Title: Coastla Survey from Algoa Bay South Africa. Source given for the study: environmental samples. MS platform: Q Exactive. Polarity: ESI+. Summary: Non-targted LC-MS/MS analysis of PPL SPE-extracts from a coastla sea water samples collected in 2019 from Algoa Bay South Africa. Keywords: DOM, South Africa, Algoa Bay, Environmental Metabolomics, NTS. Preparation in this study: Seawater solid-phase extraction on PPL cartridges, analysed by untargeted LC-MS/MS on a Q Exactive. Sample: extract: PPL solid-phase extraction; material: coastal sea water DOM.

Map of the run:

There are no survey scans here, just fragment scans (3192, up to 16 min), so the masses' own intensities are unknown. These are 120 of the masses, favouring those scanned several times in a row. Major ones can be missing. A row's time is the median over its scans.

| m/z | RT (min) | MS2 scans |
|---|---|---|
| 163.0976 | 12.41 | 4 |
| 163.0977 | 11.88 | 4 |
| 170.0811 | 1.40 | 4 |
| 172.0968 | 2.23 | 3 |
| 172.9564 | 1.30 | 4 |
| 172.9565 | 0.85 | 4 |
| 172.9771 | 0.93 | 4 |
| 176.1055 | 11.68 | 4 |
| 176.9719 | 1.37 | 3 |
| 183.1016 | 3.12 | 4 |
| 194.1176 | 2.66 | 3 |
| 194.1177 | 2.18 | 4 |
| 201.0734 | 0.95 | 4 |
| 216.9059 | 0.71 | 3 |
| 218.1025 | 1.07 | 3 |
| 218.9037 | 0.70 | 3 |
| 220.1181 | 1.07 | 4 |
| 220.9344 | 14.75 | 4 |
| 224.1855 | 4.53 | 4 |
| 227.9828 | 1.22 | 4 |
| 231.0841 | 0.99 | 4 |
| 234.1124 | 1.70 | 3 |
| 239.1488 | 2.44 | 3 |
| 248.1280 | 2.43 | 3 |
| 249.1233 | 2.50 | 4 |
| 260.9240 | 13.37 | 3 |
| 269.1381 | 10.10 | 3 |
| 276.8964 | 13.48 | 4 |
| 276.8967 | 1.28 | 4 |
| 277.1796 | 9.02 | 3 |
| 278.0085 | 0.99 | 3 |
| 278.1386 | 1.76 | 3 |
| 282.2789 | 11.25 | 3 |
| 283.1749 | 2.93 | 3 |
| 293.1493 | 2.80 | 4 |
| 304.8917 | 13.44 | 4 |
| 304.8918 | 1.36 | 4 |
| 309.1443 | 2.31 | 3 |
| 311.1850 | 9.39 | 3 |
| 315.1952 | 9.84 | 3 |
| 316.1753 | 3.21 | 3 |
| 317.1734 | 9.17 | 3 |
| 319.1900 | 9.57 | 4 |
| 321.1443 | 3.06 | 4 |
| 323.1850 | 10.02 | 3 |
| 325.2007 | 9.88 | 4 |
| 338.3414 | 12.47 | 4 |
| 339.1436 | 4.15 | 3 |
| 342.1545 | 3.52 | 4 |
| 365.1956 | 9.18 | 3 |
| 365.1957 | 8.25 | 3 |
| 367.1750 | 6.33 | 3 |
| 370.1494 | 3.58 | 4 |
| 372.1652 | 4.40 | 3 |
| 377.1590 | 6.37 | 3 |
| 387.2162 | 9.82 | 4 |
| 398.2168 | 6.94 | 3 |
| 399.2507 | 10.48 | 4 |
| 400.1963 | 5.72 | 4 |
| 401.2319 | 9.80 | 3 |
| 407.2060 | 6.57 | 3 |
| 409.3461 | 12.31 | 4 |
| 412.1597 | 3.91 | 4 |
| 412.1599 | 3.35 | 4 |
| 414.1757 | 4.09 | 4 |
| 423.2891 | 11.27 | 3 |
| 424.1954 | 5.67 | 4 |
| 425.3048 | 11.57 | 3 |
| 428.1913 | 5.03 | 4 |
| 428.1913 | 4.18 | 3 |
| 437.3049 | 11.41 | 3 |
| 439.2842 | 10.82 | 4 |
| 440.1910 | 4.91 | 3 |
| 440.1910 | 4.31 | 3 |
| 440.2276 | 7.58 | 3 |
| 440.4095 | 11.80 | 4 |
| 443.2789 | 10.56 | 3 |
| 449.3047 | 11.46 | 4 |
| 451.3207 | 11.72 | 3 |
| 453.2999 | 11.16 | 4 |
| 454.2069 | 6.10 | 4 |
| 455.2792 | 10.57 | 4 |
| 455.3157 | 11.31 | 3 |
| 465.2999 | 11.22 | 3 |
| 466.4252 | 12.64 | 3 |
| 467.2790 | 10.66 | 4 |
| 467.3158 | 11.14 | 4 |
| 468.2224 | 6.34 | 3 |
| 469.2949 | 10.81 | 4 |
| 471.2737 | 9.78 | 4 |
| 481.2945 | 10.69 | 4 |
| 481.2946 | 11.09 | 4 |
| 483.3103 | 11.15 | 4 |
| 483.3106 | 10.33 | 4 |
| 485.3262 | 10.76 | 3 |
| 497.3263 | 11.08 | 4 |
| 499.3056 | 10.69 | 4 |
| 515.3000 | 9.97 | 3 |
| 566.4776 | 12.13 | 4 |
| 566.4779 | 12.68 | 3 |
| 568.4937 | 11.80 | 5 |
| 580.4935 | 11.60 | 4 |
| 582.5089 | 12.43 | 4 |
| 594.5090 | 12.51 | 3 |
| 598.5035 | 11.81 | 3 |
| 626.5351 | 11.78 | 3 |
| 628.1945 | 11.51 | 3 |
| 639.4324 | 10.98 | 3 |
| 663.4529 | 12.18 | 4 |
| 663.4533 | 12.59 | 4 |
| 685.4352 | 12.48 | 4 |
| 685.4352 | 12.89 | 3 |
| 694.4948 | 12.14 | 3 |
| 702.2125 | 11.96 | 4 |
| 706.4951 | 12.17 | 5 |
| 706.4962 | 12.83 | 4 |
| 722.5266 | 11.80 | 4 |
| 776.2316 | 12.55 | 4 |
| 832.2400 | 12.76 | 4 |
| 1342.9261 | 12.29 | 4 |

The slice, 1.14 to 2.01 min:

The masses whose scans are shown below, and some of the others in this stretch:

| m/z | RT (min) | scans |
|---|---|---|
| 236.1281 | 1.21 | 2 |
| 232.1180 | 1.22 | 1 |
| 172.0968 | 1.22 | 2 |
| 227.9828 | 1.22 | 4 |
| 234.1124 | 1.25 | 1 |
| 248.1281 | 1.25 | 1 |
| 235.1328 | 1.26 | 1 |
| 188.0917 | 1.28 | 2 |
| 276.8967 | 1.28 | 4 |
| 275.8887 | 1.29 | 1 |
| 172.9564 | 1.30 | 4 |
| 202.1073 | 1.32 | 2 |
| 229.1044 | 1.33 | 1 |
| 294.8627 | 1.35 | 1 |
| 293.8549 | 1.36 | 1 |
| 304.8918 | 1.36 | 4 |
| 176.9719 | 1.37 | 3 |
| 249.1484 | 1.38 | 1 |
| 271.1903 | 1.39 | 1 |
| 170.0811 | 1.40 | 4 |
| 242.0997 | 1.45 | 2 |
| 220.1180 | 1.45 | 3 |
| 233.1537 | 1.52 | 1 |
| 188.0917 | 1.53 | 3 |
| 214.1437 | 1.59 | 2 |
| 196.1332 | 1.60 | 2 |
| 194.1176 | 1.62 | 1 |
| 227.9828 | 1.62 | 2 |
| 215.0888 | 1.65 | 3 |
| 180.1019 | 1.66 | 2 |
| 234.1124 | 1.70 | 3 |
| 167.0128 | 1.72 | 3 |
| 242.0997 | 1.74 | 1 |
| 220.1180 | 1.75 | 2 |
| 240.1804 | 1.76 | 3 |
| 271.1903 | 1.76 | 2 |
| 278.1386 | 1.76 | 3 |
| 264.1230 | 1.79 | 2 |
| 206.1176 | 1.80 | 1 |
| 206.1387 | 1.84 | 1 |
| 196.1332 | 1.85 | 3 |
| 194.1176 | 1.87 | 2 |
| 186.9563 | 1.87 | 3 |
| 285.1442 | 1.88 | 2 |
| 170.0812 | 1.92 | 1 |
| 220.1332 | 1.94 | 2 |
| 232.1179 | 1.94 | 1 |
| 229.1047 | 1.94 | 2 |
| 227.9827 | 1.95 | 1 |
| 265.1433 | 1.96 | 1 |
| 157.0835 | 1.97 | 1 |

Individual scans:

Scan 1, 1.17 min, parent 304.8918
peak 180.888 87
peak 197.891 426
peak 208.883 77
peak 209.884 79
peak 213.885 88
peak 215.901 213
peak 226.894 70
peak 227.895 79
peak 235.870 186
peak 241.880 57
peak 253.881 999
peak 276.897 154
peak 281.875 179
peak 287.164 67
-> Reads as inorganic or metal-containing ion.

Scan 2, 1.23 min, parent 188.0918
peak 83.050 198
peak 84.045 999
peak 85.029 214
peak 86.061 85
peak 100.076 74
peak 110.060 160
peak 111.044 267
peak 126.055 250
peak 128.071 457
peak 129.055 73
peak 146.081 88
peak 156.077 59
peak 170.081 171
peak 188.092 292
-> Composition C8H14NO4+; not identified further. Possibly formed in the source.

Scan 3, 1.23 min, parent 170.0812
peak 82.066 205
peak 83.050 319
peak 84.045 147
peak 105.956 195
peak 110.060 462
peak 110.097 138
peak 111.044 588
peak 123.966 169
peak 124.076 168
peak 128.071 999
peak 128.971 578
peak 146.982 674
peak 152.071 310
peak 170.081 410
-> Composition C8H12NO3+; not identified further. Possibly formed in the source.

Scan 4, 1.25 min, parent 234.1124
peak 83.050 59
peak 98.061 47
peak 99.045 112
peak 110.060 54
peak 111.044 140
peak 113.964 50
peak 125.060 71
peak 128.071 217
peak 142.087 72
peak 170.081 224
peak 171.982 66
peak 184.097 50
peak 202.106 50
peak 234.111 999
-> Composition C13H16NO3+; not identified further.

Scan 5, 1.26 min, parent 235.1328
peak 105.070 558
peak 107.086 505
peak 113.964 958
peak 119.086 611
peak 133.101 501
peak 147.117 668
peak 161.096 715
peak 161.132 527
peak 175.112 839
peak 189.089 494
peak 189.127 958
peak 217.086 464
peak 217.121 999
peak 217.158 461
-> Losses from the precursor: CH2O2 to 189.127, C2H2O3 to 161.132. Ion C14H19O3+, likely [M+H]+ of C14H18O3; structure open.

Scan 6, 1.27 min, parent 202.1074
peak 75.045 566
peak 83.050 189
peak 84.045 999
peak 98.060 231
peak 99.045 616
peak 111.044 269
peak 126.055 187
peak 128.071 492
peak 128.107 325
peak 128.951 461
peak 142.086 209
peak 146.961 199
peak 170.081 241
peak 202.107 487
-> Composition C9H16NO4+; not identified further.

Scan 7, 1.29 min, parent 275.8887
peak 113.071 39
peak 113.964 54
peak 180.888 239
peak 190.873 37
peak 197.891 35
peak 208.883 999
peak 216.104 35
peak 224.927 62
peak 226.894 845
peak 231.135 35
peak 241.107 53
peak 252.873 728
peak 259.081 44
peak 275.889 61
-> Reads as inorganic or metal-containing ion.

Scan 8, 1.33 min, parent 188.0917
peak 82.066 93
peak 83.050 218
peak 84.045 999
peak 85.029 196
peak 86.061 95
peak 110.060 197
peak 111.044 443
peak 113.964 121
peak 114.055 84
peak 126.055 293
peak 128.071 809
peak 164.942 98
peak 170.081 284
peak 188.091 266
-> Composition C8H14NO4+; not identified further. Possibly formed in the source.

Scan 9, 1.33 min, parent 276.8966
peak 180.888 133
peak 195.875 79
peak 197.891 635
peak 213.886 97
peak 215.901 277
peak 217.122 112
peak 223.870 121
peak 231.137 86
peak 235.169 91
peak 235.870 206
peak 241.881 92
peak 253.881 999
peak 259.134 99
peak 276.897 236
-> Reads as inorganic or metal-containing ion.

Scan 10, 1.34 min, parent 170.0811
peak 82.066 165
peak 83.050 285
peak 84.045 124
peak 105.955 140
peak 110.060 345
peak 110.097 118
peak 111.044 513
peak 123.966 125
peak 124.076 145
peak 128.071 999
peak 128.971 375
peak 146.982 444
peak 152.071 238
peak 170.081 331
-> Composition C8H12NO3+; not identified further. Possibly formed in the source.

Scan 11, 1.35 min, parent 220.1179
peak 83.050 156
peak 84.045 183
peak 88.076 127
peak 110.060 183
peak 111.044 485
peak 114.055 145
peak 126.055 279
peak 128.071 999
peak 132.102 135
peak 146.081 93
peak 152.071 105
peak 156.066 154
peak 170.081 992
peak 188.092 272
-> Ion C9H18NO5+, likely [M+H]+ of C9H17NO5; structure open.

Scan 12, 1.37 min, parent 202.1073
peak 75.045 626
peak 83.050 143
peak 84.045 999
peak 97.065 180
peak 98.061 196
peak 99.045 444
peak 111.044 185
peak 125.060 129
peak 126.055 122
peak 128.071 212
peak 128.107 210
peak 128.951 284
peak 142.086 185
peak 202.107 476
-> Composition C9H16NO4+; not identified further.

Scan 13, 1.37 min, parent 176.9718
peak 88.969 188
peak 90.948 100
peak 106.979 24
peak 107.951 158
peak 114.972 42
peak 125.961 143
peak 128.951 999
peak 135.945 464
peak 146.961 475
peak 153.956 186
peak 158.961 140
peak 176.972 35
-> Reads as inorganic or metal-containing ion.

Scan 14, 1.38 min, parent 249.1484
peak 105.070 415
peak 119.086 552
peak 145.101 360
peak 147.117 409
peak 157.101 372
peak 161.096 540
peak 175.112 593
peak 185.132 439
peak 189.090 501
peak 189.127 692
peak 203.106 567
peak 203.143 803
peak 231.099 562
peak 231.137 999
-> Ion C15H21O3+, likely [M+H]+ of C15H20O3; structure open. Likely class: Prenol lipids.

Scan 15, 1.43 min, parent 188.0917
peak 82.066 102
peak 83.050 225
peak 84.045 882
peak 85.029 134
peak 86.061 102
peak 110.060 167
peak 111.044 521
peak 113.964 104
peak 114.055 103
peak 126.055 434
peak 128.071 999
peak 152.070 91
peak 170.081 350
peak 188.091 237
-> Composition C8H14NO4+; not identified further. Possibly formed in the source.

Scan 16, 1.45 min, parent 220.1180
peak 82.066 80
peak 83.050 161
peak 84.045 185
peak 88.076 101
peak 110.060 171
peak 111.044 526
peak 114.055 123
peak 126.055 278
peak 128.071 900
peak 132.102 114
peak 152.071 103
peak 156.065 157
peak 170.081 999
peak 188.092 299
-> Ion C9H18NO5+, likely [M+H]+ of C9H17NO5; structure open.

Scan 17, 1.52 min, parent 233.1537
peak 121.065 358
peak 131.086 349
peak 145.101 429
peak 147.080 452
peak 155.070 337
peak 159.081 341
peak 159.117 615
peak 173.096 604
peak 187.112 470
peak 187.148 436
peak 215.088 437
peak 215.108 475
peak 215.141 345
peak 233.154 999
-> Losses from the precursor: CH2O2 to 187.148. Ion C15H21O2+, likely [M+H]+ of C15H20O2; structure open.
Ranked candidates for C15H20O2 [M+H]+: C=C1C(=O)OC2CC3(C)CCCC(=C)C3CC12 (45%); other (55%)

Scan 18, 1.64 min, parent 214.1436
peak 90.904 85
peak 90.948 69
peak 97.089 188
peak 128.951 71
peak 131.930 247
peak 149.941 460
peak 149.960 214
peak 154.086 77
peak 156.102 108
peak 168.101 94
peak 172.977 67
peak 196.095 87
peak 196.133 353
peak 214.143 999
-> Losses from the precursor: H2O to 196.133, C2H6O to 168.101. Ion formula probably C11H20NO3+.

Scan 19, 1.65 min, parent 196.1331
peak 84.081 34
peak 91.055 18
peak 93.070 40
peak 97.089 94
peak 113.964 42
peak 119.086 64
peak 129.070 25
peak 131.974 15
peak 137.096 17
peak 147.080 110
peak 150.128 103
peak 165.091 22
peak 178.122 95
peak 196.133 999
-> Composition C11H18NO2+; not identified further.

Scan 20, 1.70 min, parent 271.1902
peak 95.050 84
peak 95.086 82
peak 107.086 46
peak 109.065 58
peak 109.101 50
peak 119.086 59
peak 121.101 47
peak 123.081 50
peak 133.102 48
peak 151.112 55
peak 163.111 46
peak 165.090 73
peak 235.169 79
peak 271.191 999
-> Ion C15H27O4+, likely [M+H]+ of C15H26O4; structure open.

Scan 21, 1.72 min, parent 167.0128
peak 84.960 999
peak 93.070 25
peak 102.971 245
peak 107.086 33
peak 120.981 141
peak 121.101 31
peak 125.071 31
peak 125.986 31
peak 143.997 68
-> Reads as inorganic or metal-containing ion.

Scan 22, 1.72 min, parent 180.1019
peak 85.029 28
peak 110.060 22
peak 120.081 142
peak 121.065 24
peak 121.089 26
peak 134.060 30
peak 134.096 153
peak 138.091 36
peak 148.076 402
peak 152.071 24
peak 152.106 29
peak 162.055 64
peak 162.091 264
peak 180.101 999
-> Ion C10H14NO2+, likely [M+H]+ of C10H13NO2; structure open.

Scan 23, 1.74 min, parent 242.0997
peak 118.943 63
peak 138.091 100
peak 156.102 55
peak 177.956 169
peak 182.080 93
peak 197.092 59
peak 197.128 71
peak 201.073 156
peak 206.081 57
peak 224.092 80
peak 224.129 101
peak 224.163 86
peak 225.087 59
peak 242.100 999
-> Ion formula probably C9H17NNaO5+. This scan alone may not settle the call.

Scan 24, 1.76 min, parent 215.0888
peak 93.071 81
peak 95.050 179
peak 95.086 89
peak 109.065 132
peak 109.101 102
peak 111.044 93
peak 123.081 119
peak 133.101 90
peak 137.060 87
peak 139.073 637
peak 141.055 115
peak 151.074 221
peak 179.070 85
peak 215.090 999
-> Losses from the precursor: CH2O2 + H2O to 151.074. Ion C8H16NaO5+, likely [M+Na]+ of C8H16O5; structure open. This scan alone may not settle the call.

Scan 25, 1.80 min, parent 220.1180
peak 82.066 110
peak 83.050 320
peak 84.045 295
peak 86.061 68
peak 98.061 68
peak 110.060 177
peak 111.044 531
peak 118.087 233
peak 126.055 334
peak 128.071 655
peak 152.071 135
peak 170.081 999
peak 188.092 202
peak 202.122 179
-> Ion C9H18NO5+, likely [M+H]+ of C9H17NO5; structure open.

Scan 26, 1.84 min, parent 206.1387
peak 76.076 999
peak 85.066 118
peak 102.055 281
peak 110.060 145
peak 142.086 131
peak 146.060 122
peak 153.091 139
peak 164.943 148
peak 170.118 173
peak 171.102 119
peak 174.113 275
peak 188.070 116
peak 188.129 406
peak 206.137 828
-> Losses from the precursor: H2O to 188.129, CH4O to 174.113, H2O + NH3 to 171.102, 2 H2O to 170.118. Tentatively Dexpanthenol, CC(C)(CO)C(O)C(=O)NCCCO (C9H19NO4, [M+H]+).
Ranked candidates for C9H19NO4 [M+H]+: Dexpanthenol, CC(C)(CO)C(O)C(=O)NCCCO (56%); other (44%)

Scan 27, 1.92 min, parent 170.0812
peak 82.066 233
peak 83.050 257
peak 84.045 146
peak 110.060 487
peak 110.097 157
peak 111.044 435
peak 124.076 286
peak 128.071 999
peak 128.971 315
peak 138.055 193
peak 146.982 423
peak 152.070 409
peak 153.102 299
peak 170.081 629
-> Composition C8H12NO3+; not identified further.

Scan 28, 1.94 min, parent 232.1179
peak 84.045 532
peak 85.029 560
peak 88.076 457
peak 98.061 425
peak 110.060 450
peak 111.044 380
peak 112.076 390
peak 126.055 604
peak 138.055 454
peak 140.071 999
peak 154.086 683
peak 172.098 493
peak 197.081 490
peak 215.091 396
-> Composition C10H18NO5+; not identified further.

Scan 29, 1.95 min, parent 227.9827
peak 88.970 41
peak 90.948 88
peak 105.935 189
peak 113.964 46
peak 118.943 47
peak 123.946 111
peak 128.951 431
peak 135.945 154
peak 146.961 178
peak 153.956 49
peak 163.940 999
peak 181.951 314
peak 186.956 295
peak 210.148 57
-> Reads as inorganic or metal-containing ion.

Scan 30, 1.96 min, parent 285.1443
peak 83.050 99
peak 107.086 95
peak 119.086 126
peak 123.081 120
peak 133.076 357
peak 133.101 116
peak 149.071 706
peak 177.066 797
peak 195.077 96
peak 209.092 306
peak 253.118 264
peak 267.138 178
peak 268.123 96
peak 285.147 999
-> Losses from the precursor: CH4O to 253.118. Fragments with one fitting formula: 133.076 C8H9N2+, 119.086 C9H11+, 107.086 C8H11+. Candidate ion formulas, none certain: C13H21N2O5+, score 0.33. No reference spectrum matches.

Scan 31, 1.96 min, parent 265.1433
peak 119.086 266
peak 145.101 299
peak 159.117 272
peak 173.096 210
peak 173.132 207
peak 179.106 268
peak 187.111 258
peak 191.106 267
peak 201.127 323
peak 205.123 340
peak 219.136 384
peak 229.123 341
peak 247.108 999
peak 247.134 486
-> Losses from the precursor: H2O to 247.134, 2 H2O to 229.123, C2H4O2 to 205.123, CH2O2 + H2O to 201.127. Ion C15H21O4+, likely [M+H]+ of C15H20O4; structure open.
Ranked candidates: artemisinin, CC1CCC2C(C)C(=O)OC3OC4(C)CCC1C32OO4 as [M+H-H2O]+ (16%); CC1C(=O)OC2C1CCC1(C)OC13CC1OC1(C)C23 as [M+H]+ (4%); CC(C(=O)O)=C1CCC2(C)CCC(=O)C(C)C2C1=O as [M+H]+ (4%); other (76%)

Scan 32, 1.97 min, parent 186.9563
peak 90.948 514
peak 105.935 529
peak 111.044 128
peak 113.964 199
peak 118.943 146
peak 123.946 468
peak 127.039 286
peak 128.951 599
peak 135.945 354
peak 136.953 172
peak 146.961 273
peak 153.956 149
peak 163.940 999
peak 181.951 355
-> Reads as inorganic or metal-containing ion.

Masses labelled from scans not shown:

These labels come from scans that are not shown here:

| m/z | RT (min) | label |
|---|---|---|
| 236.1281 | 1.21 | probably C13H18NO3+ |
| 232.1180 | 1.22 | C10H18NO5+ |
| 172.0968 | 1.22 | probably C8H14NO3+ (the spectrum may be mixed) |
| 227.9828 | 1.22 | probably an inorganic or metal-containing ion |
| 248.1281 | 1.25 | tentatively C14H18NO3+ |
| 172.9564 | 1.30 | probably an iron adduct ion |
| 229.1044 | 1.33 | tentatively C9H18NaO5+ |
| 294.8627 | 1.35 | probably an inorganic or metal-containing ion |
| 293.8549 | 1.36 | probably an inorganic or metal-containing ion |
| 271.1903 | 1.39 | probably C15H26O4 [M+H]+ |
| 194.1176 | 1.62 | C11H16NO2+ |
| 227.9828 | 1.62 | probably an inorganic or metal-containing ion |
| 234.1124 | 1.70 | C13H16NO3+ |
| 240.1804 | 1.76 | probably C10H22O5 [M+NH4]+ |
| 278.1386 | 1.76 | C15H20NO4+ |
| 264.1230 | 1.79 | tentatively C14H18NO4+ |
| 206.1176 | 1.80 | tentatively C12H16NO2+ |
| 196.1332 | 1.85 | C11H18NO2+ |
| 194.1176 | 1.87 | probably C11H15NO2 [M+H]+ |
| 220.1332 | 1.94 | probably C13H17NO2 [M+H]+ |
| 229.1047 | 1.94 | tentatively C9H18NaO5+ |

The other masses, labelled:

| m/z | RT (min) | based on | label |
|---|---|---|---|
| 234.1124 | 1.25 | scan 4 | C13H16NO3+ |
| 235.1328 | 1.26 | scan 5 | probably C14H18O3 [M+H]+ |
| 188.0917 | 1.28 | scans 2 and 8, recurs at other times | C8H14NO4+ (perhaps background, or a peak's tail) |
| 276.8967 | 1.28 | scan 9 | probably an inorganic or metal-containing ion |
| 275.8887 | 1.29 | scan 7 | probably an inorganic or metal-containing ion |
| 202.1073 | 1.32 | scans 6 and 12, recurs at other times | C9H16NO4+ (perhaps background, or a peak's tail) |
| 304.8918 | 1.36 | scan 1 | probably an inorganic or metal-containing ion |
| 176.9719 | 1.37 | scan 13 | probably an inorganic or metal-containing ion |
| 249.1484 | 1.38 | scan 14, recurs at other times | probably C15H20O3 [M+H]+ (perhaps background, or a peak's tail) |
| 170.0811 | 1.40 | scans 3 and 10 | C8H12NO3+ |
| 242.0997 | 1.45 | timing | probably [M+Na]+ of the molecule that gives 220.1180 (C9H17NO5) |
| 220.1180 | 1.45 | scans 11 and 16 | probably C9H17NO5 [M+H]+ |
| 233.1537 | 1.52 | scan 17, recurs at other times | probably C15H20O2 [M+H]+ (perhaps background, or a peak's tail) |
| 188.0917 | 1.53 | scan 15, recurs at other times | C8H14NO4+ (perhaps background, or a peak's tail) |
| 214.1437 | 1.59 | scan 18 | tentatively C11H20NO3+ |
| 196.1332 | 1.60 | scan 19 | C11H18NO2+ |
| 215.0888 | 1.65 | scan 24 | probably C8H16O5 [M+Na]+ |
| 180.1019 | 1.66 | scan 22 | probably C10H13NO2 [M+H]+ |
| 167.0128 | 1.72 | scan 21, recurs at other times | probably an inorganic or metal-containing ion (perhaps background, or a peak's tail) |
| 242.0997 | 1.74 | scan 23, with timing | probably [M+Na]+ of the molecule that gives 220.1180 (C9H17NO5) |
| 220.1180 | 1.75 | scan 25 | probably C9H17NO5 [M+H]+ |
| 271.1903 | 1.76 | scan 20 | probably C15H26O4 [M+H]+ |
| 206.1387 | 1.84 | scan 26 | tentatively Dexpanthenol, C9H19NO4 [M+H]+ |
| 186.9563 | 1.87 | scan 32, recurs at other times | probably an inorganic or metal-containing ion (perhaps background, or a peak's tail) |
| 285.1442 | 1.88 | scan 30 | unassigned |
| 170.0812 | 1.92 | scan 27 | C8H12NO3+ |
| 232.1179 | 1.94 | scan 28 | C10H18NO5+ |
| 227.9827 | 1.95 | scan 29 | probably an inorganic or metal-containing ion |
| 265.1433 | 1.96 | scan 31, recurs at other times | probably C15H20O4 [M+H]+ (perhaps background, or a peak's tail) |
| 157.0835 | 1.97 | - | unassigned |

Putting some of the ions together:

- At 1.45 min, 2 masses probably come from one molecule, C9H17NO5: 220.1180 [M+H]+ and 242.0997 [M+Na]+.
- At 1.75 min, 2 masses probably come from one molecule, C9H17NO5: 220.1180 [M+H]+ and 242.0997 [M+Na]+.